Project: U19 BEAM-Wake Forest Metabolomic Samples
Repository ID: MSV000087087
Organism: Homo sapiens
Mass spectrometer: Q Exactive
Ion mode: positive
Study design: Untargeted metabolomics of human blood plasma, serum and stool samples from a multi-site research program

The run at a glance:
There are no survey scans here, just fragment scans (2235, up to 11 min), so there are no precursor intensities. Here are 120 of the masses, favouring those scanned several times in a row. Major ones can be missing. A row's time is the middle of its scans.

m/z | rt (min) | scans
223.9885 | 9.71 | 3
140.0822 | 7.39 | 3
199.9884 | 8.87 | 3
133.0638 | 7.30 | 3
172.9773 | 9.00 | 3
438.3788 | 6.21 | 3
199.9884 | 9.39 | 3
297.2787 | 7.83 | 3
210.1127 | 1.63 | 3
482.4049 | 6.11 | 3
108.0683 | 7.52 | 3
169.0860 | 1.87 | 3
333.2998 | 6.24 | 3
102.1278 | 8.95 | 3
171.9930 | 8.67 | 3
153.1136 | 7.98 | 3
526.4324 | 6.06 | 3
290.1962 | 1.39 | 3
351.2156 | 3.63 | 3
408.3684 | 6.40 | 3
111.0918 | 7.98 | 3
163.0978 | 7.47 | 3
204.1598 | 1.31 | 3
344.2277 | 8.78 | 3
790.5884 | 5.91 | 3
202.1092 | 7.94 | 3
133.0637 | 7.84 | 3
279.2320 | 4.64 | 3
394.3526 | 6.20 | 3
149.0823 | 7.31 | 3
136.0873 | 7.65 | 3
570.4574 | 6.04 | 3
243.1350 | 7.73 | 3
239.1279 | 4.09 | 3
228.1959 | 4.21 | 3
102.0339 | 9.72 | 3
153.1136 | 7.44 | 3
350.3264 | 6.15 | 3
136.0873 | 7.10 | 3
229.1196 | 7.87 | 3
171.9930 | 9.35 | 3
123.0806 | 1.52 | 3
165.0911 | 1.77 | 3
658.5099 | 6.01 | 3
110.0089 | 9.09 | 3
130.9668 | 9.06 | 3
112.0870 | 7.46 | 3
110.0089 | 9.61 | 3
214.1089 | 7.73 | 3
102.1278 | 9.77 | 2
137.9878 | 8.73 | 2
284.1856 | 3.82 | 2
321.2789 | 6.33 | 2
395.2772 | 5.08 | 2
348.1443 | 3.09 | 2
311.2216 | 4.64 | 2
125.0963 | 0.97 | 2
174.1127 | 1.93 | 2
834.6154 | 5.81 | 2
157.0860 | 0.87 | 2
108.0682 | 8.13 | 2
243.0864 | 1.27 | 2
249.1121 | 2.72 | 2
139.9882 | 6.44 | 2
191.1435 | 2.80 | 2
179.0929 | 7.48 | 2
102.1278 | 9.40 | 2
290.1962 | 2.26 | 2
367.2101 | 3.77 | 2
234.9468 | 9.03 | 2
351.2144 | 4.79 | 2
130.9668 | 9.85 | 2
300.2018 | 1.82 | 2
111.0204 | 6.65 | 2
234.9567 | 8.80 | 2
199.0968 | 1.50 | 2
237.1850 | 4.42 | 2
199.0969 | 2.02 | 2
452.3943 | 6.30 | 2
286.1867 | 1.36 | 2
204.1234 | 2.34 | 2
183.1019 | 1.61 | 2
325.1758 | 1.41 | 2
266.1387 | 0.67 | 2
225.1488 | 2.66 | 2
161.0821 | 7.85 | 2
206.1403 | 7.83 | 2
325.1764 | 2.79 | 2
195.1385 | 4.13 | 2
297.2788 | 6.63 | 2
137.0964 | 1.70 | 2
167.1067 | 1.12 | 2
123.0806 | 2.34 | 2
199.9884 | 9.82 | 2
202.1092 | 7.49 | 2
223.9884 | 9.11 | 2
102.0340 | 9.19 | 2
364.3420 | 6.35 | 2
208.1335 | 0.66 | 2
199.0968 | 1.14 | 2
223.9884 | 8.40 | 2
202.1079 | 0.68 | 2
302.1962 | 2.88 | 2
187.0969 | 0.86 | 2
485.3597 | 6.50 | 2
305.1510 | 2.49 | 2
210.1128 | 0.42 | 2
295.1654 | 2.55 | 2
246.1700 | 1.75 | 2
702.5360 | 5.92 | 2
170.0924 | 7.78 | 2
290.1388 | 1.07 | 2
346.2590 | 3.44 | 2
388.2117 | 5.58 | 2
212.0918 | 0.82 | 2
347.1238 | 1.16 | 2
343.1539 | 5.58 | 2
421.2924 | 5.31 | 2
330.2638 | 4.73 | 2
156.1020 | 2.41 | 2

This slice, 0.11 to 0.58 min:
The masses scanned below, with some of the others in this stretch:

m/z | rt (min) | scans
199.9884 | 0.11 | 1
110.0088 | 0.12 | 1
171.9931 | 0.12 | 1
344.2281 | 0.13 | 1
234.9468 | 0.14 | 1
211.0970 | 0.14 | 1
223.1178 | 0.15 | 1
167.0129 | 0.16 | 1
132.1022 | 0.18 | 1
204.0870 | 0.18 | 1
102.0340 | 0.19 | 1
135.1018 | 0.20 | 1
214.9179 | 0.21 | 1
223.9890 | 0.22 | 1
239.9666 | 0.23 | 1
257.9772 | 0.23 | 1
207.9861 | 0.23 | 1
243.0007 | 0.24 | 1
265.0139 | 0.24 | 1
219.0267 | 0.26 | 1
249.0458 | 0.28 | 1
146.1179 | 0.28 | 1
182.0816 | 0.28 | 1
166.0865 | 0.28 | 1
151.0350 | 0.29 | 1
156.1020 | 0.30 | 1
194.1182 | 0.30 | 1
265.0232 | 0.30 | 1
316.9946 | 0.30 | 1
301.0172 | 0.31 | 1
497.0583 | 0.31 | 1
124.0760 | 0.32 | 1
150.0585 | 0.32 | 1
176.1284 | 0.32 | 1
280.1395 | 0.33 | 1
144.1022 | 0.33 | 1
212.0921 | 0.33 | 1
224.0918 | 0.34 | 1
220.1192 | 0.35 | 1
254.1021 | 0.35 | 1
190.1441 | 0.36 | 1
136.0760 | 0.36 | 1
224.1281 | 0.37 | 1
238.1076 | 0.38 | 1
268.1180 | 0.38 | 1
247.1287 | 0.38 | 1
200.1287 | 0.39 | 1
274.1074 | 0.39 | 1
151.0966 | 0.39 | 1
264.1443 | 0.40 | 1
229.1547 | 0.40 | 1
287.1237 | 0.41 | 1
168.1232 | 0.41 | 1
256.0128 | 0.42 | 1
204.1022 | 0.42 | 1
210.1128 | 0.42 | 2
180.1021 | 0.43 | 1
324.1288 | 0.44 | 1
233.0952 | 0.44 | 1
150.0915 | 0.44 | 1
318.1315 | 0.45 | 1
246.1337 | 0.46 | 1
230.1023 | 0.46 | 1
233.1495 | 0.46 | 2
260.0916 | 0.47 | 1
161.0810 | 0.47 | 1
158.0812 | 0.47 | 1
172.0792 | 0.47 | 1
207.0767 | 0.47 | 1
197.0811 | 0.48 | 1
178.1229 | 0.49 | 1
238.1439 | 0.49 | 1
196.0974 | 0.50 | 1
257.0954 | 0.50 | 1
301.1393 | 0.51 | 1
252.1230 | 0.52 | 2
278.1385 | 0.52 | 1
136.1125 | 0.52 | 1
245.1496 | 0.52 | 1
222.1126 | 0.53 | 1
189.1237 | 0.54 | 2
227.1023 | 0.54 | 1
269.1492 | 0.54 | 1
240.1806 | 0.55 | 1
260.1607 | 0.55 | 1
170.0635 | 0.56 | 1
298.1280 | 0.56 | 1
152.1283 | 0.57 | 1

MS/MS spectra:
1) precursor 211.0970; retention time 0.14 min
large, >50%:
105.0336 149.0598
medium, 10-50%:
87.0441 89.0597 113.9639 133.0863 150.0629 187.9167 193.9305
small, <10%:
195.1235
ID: Tentatively 2-(2-Hydroxyethoxy)ethyl benzoate, O=C(OCCOCCO)c1ccccc1 or a related isomer (C11H14O4, [M+H]+). (p = 0.52). Class: Benzene and substituted derivatives.
Candidates for C11H14O4 [M+H]+, with the chance of each:
- 2-(2-Hydroxyethoxy)ethyl benzoate, O=C(OCCOCCO)c1ccccc1, p=0.43
- not listed, p=0.57
Fragment ions:
- 87.0441 C4H7O2+
- 89.0597 C4H9O2+
- 105.0336 C7H5O+
- 149.0598 C9H9O2+ loss of C2H6O2

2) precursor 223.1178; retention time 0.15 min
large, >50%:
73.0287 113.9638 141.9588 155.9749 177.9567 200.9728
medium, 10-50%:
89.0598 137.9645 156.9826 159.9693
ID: Likely 2-[2-[2-(2-hydroxyethoxy)ethoxy]ethoxy]ethyl formate, O=COCCOCCOCCOCCO (C9H18O6, [M+H]+). Some main peaks are unassigned, so the spectrum may be mixed.

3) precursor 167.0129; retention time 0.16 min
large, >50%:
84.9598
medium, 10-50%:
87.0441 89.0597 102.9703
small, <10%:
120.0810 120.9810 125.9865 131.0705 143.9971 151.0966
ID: Likely inorganic or metal-containing ion. (p = 0.80)

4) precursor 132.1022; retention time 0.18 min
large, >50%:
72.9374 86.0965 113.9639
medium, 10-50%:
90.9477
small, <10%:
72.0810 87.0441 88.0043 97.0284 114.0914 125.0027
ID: Likely formula C6H13NO2 ([M+H]+, ion C6H14NO2+). Some main peaks are unassigned, so the spectrum may be mixed.

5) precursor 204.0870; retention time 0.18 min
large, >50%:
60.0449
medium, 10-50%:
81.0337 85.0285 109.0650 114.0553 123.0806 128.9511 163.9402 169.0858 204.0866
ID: Ion formula C8H14NO5+; adduct and structure open. A better scan would help confirm this. (p = 0.96).
Fragment ions:
- 60.0449 C2H6NO+
- 81.0337 C5H5O+
- 85.0285 C4H5O2+
- 109.0650 C7H9O+ loss of CH5NO4
- 114.0553 C5H8NO2+ loss of C3H6O3
- 204.0866 C8H14NO5+ precursor

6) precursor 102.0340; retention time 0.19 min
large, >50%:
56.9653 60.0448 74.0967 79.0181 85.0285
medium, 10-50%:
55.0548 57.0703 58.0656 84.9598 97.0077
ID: No confident formula. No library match.

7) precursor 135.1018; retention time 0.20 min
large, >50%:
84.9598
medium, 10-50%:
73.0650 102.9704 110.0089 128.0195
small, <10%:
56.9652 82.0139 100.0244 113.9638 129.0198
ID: Likely formula C6H14O3 ([M+H]+, ion C6H15O3+). Some main peaks are unassigned, so the spectrum may be mixed.

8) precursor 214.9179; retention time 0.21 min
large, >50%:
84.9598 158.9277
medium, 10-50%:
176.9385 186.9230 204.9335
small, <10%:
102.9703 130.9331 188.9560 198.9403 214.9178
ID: Likely inorganic or metal-containing ion. (p = 0.80)

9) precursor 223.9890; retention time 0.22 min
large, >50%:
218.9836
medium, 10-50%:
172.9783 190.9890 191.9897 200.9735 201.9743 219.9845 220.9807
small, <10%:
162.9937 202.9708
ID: Likely metal adduct ion. (p = 0.58)

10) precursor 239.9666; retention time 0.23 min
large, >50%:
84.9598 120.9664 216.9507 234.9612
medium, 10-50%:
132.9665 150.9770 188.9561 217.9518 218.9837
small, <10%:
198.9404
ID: Likely inorganic or metal-containing ion. (p = 0.80)

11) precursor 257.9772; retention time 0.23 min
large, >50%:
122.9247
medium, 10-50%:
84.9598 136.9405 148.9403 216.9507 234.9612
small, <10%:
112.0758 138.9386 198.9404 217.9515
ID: Likely inorganic or metal-containing ion. (p = 0.80)

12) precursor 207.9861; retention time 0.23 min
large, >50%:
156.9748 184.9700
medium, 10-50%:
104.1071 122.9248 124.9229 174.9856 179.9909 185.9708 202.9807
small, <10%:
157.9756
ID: Likely inorganic or metal-containing ion. (p = 0.80)

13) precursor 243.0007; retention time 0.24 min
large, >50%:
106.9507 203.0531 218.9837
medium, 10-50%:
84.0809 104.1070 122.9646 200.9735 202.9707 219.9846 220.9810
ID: Likely inorganic or metal-containing ion. (p = 0.65)

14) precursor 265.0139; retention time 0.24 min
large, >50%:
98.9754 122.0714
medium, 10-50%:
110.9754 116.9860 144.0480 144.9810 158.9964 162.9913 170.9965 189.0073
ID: Probably not a sample metabolite as such: calcium adduct ion, CaC12H10O3Na+. (p = 0.73)

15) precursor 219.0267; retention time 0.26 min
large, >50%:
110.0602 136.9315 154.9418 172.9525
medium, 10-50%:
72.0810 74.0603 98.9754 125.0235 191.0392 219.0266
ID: Fragments with one fitting formula: 125.0235 C6H5O3+, 74.0603 C3H8NO+. No confident formula. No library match.

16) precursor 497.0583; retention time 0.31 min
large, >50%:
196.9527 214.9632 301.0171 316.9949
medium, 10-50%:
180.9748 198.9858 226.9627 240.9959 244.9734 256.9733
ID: Likely inorganic or metal-containing ion. (p = 0.80)

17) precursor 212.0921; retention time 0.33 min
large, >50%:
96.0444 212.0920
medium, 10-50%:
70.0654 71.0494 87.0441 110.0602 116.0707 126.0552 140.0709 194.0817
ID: Likely formula C10H13NO4 ([M+H]+, ion C10H14NO4+). (p = 0.72).
Fragment ions:
- 70.0654 C4H8N+
- 71.0494 C4H7O+
- 87.0441 C4H7O2+
- 96.0444 C5H6NO+
- 110.0602 C6H8NO+
- 116.0707 C5H10NO2+ loss of C5H4O2
- 126.0552 C6H8NO2+ loss of C4H6O2
- 140.0709 C7H10NO2+ loss of C3H4O2
- 194.0817 C10H12NO3+ loss of H2O
- 212.0920 C10H14NO4+ precursor

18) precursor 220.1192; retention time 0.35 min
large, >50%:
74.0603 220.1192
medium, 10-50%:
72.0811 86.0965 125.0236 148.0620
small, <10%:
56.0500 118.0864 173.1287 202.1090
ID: [M+H]+ of C10H13N5O; best candidate, uncertain: Zeatin, CC(=CCNc1nc[nH]c2ncnc1-2)CO. (p = 0.62).
Candidates for C10H13N5O [M+H]+, with the chance of each:
- Zeatin, CC(=CCNc1nc[nH]c2ncnc1-2)CO, p=0.62
- 1-(7H-purin-6-yl)piperidin-4-ol, OC1CCN(c2ncnc3nc[nH]c23)CC1, p=0.04
- not listed, p=0.34
Fragment ions:
- 56.0500 C3H6N+
- 72.0811 C4H10N+
- 74.0603 C3H8NO+
- 148.0620 C6H6N5+ loss of C4H8O
- 202.1090 C10H12N5+ loss of H2O
- 220.1192 C10H14N5O+ precursor

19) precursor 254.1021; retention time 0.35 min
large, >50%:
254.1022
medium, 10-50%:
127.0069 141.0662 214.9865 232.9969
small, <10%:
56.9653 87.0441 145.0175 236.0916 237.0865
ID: Ion formula C12H16NO5+; adduct and structure open. A better scan would help confirm this.

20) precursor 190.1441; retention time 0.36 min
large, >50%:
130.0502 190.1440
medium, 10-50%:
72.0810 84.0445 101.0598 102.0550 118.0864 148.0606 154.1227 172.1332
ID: Likely formula C9H19NO3 ([M+H]+, ion C9H20NO3+). (p = 0.87).
Fragment ions:
- 72.0810 C4H10N+
- 84.0445 C4H6NO+
- 101.0598 C5H9O2+ loss of C4H11NO
- 102.0550 C4H8NO2+ loss of C5H12O
- 118.0864 C5H12NO2+ loss of C4H8O
- 154.1227 C9H16NO+ loss of 2 H2O
- 172.1332 C9H18NO2+ loss of H2O
- 190.1440 C9H20NO3+ precursor

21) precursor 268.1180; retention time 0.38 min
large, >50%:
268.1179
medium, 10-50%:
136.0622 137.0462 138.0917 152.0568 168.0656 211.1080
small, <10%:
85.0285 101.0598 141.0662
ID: Tentative composition C13H18NO5+. A better scan would help confirm this.

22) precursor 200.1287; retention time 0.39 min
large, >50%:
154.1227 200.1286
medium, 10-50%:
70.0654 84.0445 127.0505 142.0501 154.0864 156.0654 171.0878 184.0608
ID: Likely formula C10H17NO3 ([M+H]+, ion C10H18NO3+). (p = 0.80).
Fragment ions:
- 70.0654 C4H8N+
- 84.0445 C4H6NO+
- 142.0501 C6H8NO3+ loss of C4H10
- 154.0864 C8H12NO2+ loss of C2H6O
- 154.1227 C9H16NO+ loss of CH2O2
- 156.0654 C7H10NO3+ loss of C3H8
- 200.1286 C10H18NO3+ precursor

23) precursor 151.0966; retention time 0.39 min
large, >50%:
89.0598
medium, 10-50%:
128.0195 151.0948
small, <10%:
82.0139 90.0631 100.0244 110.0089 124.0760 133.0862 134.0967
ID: Likely Triethylene glycol, OCCOCCOCCO (C6H14O4, [M+H]+). (p = 0.78). Class: Organooxygen compounds.
Candidates for C6H14O4 [M+H]+, with the chance of each:
- Triethylene glycol, OCCOCCOCCO, p=0.78
- not listed, p=0.22
Fragment ions:
- 89.0598 C4H9O2+ loss of C2H6O2

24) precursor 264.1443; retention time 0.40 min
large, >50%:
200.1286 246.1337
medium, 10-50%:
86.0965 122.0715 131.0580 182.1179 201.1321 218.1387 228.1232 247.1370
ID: Likely formula C11H21NO6 ([M+H]+, ion C11H22NO6+). (p = 0.98).
Candidates for C11H21NO6 [M+H]+, with the chance of each:
- CC(C)CC(NCC(=O)C(O)C(O)CO)C(=O)O, p=0.19
- CC(C)CC(NCC1(O)OCC(O)C1O)C(=O)O (in silico), p=0.06
- not listed, p=0.75
Fragment ions:
- 86.0965 C5H12N+
- 182.1179 C10H16NO2+
- 200.1286 C10H18NO3+ loss of CH2O2 + H2O
- 218.1387 C10H20NO4+ loss of CH2O2
- 228.1232 C11H18NO4+ loss of 2 H2O
- 246.1337 C11H20NO5+ loss of H2O

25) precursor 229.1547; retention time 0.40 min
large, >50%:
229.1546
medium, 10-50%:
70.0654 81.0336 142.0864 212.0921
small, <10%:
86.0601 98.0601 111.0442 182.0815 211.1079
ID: Tentative composition C11H21N2O3+. (p = 0.80).
Fragment ions:
- 70.0654 C4H8N+
- 81.0336 C5H5O+
- 86.0601 C4H8NO+
- 98.0601 C5H8NO+
- 111.0442 C6H7O2+
- 142.0864 C7H12NO2+ loss of C4H9NO
- 229.1546 C11H21N2O3+ precursor

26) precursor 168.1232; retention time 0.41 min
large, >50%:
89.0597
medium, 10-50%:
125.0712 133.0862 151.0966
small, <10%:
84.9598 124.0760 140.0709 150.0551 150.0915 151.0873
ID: Elutes with scan 23, and together they fit one molecule, C6H14O4, as [M+H]+ there and [M+NH4]+ here. Likely Triethylene glycol, OCCOCCOCCO (C6H14O4, [M+NH4]+). (p = 0.71).
Candidates for C6H14O4 [M+NH4]+, with the chance of each:
- Triethylene glycol, OCCOCCOCCO, p=0.71
- not listed, p=0.29
Fragment ions:
- 89.0597 C4H9O2+
- 133.0862 C6H13O3+ loss of H2O + NH3
- 151.0966 C6H15O4+ loss of NH3

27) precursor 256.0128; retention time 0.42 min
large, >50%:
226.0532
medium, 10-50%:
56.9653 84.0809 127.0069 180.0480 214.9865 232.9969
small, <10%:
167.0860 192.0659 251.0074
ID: No confident formula. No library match.

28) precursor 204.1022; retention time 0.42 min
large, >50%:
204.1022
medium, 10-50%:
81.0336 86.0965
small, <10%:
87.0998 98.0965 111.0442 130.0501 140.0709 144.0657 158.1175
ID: Tentative composition C12H14NO2+. This ion alone may not settle the call.

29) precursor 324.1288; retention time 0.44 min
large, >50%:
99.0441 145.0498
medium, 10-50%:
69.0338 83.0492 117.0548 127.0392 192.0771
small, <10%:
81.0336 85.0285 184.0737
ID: Tentative composition C12H22NO9+. (p = 0.58).
Fragment ions:
- 69.0338 C4H5O+
- 81.0336 C5H5O+
- 83.0492 C5H7O+
- 85.0285 C4H5O2+
- 99.0441 C5H7O2+
- 117.0548 C5H9O3+
- 127.0392 C6H7O3+
- 145.0498 C6H9O4+

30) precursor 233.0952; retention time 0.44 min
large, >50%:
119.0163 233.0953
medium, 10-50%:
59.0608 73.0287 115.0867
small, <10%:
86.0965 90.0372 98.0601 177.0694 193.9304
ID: Tentative composition C9H17N2O3S+. (p = 0.51).
Fragment ions:
- 59.0608 C2H7N2+
- 73.0287 C3H5O2+
- 86.0965 C5H12N+
- 90.0372 C3H8NS+
- 98.0601 C5H8NO+
- 115.0867 C5H11N2O+
- 119.0163 C4H7O2S+
- 177.0694 C6H13N2O2S+ loss of C3H4O
- 233.0953 C9H17N2O3S+ precursor

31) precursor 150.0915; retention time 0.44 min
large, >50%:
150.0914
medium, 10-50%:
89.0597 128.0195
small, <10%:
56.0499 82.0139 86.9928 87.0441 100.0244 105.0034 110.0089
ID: Ion formula C9H12NO+; adduct and structure open. Possibly formed in the source.

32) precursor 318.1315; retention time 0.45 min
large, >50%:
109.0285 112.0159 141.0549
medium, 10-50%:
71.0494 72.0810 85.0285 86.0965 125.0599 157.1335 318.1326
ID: Tentative composition C15H21NNaO5+. This ion alone may not settle the call. (p = 0.75).
Fragment ions:
- 71.0494 C4H7O+
- 72.0810 C4H10N+
- 85.0285 C4H5O2+
- 86.0965 C5H12N+
- 109.0285 C6H5O2+
- 125.0599 C7H9O2+
- 141.0549 C7H9O3+
- 318.1326 C15H21NNaO5+ precursor

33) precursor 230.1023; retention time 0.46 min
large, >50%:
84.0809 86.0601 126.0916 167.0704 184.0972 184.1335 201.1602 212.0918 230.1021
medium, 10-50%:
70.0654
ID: Likely formula C10H15NO5 ([M+H]+, ion C10H16NO5+). (p = 0.84).
Fragment ions:
- 70.0654 C4H8N+
- 84.0809 C5H10N+
- 86.0601 C4H8NO+
- 126.0916 C7H12NO+
- 167.0704 C9H11O3+ loss of CH5NO2
- 184.0972 C9H14NO3+ loss of CH2O2
- 212.0918 C10H14NO4+ loss of H2O
- 230.1021 C10H16NO5+ precursor

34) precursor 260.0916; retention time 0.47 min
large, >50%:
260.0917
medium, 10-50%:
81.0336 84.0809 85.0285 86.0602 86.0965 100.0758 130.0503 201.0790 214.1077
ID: Formula candidates: C14H14NO4+, score 0.72. Top candidate: [M+H]+ of C14H13NO4. Assuming C14H14NO4+: fragment formulas: 130.0503 C5H8NO3+, 86.0602 C4H8NO+, 85.0285 C4H5O2+, 81.0336 C5H5O+. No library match.

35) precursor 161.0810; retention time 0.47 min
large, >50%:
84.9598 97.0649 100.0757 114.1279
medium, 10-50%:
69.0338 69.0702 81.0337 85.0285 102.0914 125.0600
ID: Losses from the precursor: 2 H2O to 125.0600, CH2O2 + H2O to 97.0649. Fragments with one fitting formula: 100.0757 C5H10NO+, 97.0649 C6H9O+, 85.0285 C4H5O2+, 69.0702 C5H9+, 69.0338 C4H5O+. No confident formula. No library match.

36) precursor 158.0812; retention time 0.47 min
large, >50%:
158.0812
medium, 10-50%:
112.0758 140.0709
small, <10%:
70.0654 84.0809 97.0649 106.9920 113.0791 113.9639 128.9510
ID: Likely formula C7H11NO3 ([M+H]+, ion C7H12NO3+). (p = 0.74).
Fragment ions:
- 70.0654 C4H8N+ loss of C3H4O3
- 84.0809 C5H10N+ loss of C2H2O3
- 97.0649 C6H9O+ loss of CH3NO2
- 112.0758 C6H10NO+ loss of CH2O2
- 140.0709 C7H10NO2+ loss of H2O
- 158.0812 C7H12NO3+ precursor

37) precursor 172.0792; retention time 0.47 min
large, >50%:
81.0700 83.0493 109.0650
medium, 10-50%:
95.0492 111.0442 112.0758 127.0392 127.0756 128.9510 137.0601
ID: Fragments with one fitting formula: 112.0758 C6H10NO+, 109.0650 C7H9O+, 95.0492 C6H7O+, 83.0493 C5H7O+, 81.0700 C6H9+. Formula candidates: C8H14NOS+, score 0.17. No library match.

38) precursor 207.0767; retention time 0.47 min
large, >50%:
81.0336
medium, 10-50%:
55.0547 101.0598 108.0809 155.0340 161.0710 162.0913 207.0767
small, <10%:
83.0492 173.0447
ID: Tentative composition C10H11N2O3+. (p = 0.79).
Fragment ions:
- 55.0547 C4H7+
- 81.0336 C5H5O+
- 83.0492 C5H7O+
- 108.0809 C7H10N+ loss of C3HNO3
- 161.0710 C9H9N2O+ loss of CH2O2
- 207.0767 C10H11N2O3+ precursor

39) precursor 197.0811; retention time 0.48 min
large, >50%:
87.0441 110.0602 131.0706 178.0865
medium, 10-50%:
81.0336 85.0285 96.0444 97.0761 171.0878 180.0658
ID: Fragments with one fitting formula: 131.0706 C6H11O3+, 87.0441 C4H7O2+, 85.0285 C4H5O2+, 81.0336 C5H5O+. No confident formula. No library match.

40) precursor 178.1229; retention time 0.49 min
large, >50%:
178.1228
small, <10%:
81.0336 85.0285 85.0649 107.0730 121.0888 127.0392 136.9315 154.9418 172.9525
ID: Fragments with one fitting formula: 85.0649 C5H9O+, 81.0336 C5H5O+. No confident formula. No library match.

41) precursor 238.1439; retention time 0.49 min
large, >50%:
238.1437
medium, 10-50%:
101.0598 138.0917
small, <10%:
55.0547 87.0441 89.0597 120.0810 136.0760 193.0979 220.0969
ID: Likely formula C13H19NO3 ([M+H]+, ion C13H20NO3+). (p = 0.74).
Fragment ions:
- 55.0547 C4H7+
- 87.0441 C4H7O2+
- 101.0598 C5H9O2+
- 120.0810 C8H10N+
- 136.0760 C8H10NO+
- 138.0917 C8H12NO+
- 238.1437 C13H20NO3+ precursor

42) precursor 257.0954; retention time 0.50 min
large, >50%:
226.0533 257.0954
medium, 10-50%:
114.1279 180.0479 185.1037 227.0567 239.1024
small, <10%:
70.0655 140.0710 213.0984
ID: Losses from the precursor: CH5N to 226.0533. Fragments with one fitting formula: 140.0710 C7H10NO2+, 114.1279 C7H16N+, 70.0655 C4H8N+. Formula candidates: C11H17N2O3S+, score 0.27. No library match.

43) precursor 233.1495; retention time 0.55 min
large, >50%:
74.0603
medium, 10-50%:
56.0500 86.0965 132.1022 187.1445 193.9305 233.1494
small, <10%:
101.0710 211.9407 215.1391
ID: Likely formula C10H20N2O4 ([M+H]+, ion C10H21N2O4+). (p = 0.96). Class: Carboxylic acids and derivatives.
Fragment ions:
- 56.0500 C3H6N+
- 74.0603 C3H8NO+
- 86.0965 C5H12N+
- 101.0710 C4H9N2O+
- 132.1022 C6H14NO2+
- 187.1445 C9H19N2O2+ loss of CH2O2
- 215.1391 C10H19N2O3+ loss of H2O
- 233.1494 C10H21N2O4+ precursor

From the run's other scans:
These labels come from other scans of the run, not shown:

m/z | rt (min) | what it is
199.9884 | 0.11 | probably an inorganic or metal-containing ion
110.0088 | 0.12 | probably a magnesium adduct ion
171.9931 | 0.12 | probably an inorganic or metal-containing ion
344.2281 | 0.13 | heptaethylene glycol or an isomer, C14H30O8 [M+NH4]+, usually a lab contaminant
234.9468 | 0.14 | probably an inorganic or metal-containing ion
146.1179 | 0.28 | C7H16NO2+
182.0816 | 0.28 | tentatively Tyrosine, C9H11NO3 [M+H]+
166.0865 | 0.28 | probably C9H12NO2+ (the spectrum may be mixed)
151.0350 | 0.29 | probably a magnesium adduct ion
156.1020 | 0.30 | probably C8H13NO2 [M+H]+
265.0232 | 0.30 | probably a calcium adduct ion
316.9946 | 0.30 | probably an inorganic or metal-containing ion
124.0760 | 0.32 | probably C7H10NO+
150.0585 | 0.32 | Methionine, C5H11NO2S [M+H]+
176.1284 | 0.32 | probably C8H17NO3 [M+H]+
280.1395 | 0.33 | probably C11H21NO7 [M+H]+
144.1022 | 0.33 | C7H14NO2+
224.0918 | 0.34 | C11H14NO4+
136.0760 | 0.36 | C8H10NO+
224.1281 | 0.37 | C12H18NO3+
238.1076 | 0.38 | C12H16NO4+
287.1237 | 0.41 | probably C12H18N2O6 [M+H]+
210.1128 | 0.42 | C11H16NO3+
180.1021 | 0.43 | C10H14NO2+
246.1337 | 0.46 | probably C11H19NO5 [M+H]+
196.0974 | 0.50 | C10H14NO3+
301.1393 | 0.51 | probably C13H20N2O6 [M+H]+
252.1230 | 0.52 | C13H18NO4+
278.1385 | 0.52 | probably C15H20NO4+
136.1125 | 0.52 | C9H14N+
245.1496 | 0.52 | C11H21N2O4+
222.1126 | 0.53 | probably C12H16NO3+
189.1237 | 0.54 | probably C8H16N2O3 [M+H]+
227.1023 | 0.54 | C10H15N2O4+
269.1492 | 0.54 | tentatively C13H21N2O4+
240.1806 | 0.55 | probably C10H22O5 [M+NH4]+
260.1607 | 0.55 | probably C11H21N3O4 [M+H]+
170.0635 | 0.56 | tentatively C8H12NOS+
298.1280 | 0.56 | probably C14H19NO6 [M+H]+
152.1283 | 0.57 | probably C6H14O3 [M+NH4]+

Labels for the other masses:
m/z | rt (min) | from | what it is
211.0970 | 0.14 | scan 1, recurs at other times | tentatively 2-(2-Hydroxyethoxy)ethyl benzoate or an isomer, C11H14O4 [M+H]+, usually a lab contaminant (perhaps background, or a peak's tail)
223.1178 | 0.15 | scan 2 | likely 2-[2-[2-(2-hydroxyethoxy)ethoxy]ethoxy]ethyl formate, C9H18O6 [M+H]+ (the spectrum may be mixed), usually a lab contaminant
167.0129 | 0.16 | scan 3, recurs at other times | probably an inorganic or metal-containing ion (perhaps background, or a peak's tail)
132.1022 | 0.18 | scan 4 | probably C6H13NO2 [M+H]+ (the spectrum may be mixed)
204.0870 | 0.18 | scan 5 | probably C8H14NO5+
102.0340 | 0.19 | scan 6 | unassigned
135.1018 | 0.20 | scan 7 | probably C6H14O3 [M+H]+ (the spectrum may be mixed)
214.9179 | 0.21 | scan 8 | probably an inorganic or metal-containing ion
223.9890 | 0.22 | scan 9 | probably a metal adduct ion
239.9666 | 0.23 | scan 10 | probably an inorganic or metal-containing ion
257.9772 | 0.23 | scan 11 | probably an inorganic or metal-containing ion
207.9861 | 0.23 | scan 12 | probably an inorganic or metal-containing ion
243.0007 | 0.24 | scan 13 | probably an inorganic or metal-containing ion
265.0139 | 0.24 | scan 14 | probably a calcium adduct ion
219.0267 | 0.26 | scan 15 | unassigned
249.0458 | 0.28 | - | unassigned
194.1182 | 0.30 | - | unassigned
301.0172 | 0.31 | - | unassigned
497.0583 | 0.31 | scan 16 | probably an inorganic or metal-containing ion
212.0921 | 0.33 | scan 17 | probably C10H13NO4 [M+H]+
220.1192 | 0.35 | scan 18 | tentatively Zeatin, C10H13N5O [M+H]+
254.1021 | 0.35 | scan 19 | probably C12H16NO5+
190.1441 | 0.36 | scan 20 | probably C9H19NO3 [M+H]+
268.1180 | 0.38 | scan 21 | tentatively C13H18NO5+
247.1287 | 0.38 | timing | probably [M+NH4]+ of the molecule that gives 230.1023 (C10H15NO5)
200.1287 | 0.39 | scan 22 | probably C10H17NO3 [M+H]+
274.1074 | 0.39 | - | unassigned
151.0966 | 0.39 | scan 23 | likely Triethylene glycol, C6H14O4 [M+H]+, usually a lab contaminant
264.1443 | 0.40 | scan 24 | probably C11H21NO6 [M+H]+
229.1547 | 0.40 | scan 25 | tentatively C11H21N2O3+
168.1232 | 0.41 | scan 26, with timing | probably [M+NH4]+ of the molecule that gives 151.0966 (likely Triethylene glycol), usually a lab contaminant
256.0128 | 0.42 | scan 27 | unassigned
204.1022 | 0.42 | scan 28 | tentatively C12H14NO2+
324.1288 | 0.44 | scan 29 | tentatively C12H22NO9+
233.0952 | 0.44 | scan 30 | tentatively C9H17N2O3S+
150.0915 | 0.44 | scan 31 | probably C9H12NO+
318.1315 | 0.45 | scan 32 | tentatively C15H21NNaO5+
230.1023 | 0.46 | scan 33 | probably C10H15NO5 [M+H]+
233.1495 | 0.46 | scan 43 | probably C10H20N2O4 [M+H]+
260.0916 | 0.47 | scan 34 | unassigned
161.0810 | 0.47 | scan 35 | unassigned
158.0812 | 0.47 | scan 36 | probably C7H11NO3 [M+H]+
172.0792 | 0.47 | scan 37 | unassigned
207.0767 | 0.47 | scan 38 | tentatively C10H11N2O3+
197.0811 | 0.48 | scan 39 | unassigned
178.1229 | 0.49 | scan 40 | unassigned
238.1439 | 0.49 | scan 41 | probably C13H19NO3 [M+H]+
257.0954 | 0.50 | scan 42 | unassigned

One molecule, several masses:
- At 0.39 min, 2 masses probably come from one molecule, likely Triethylene glycol (C6H14O4), usually a lab contaminant: 151.0966 [M+H]+ and 168.1232 [M+NH4]+.
- At 0.46 min, 2 masses probably come from one molecule, C10H15NO5: 230.1023 [M+H]+ and 247.1287 [M+NH4]+.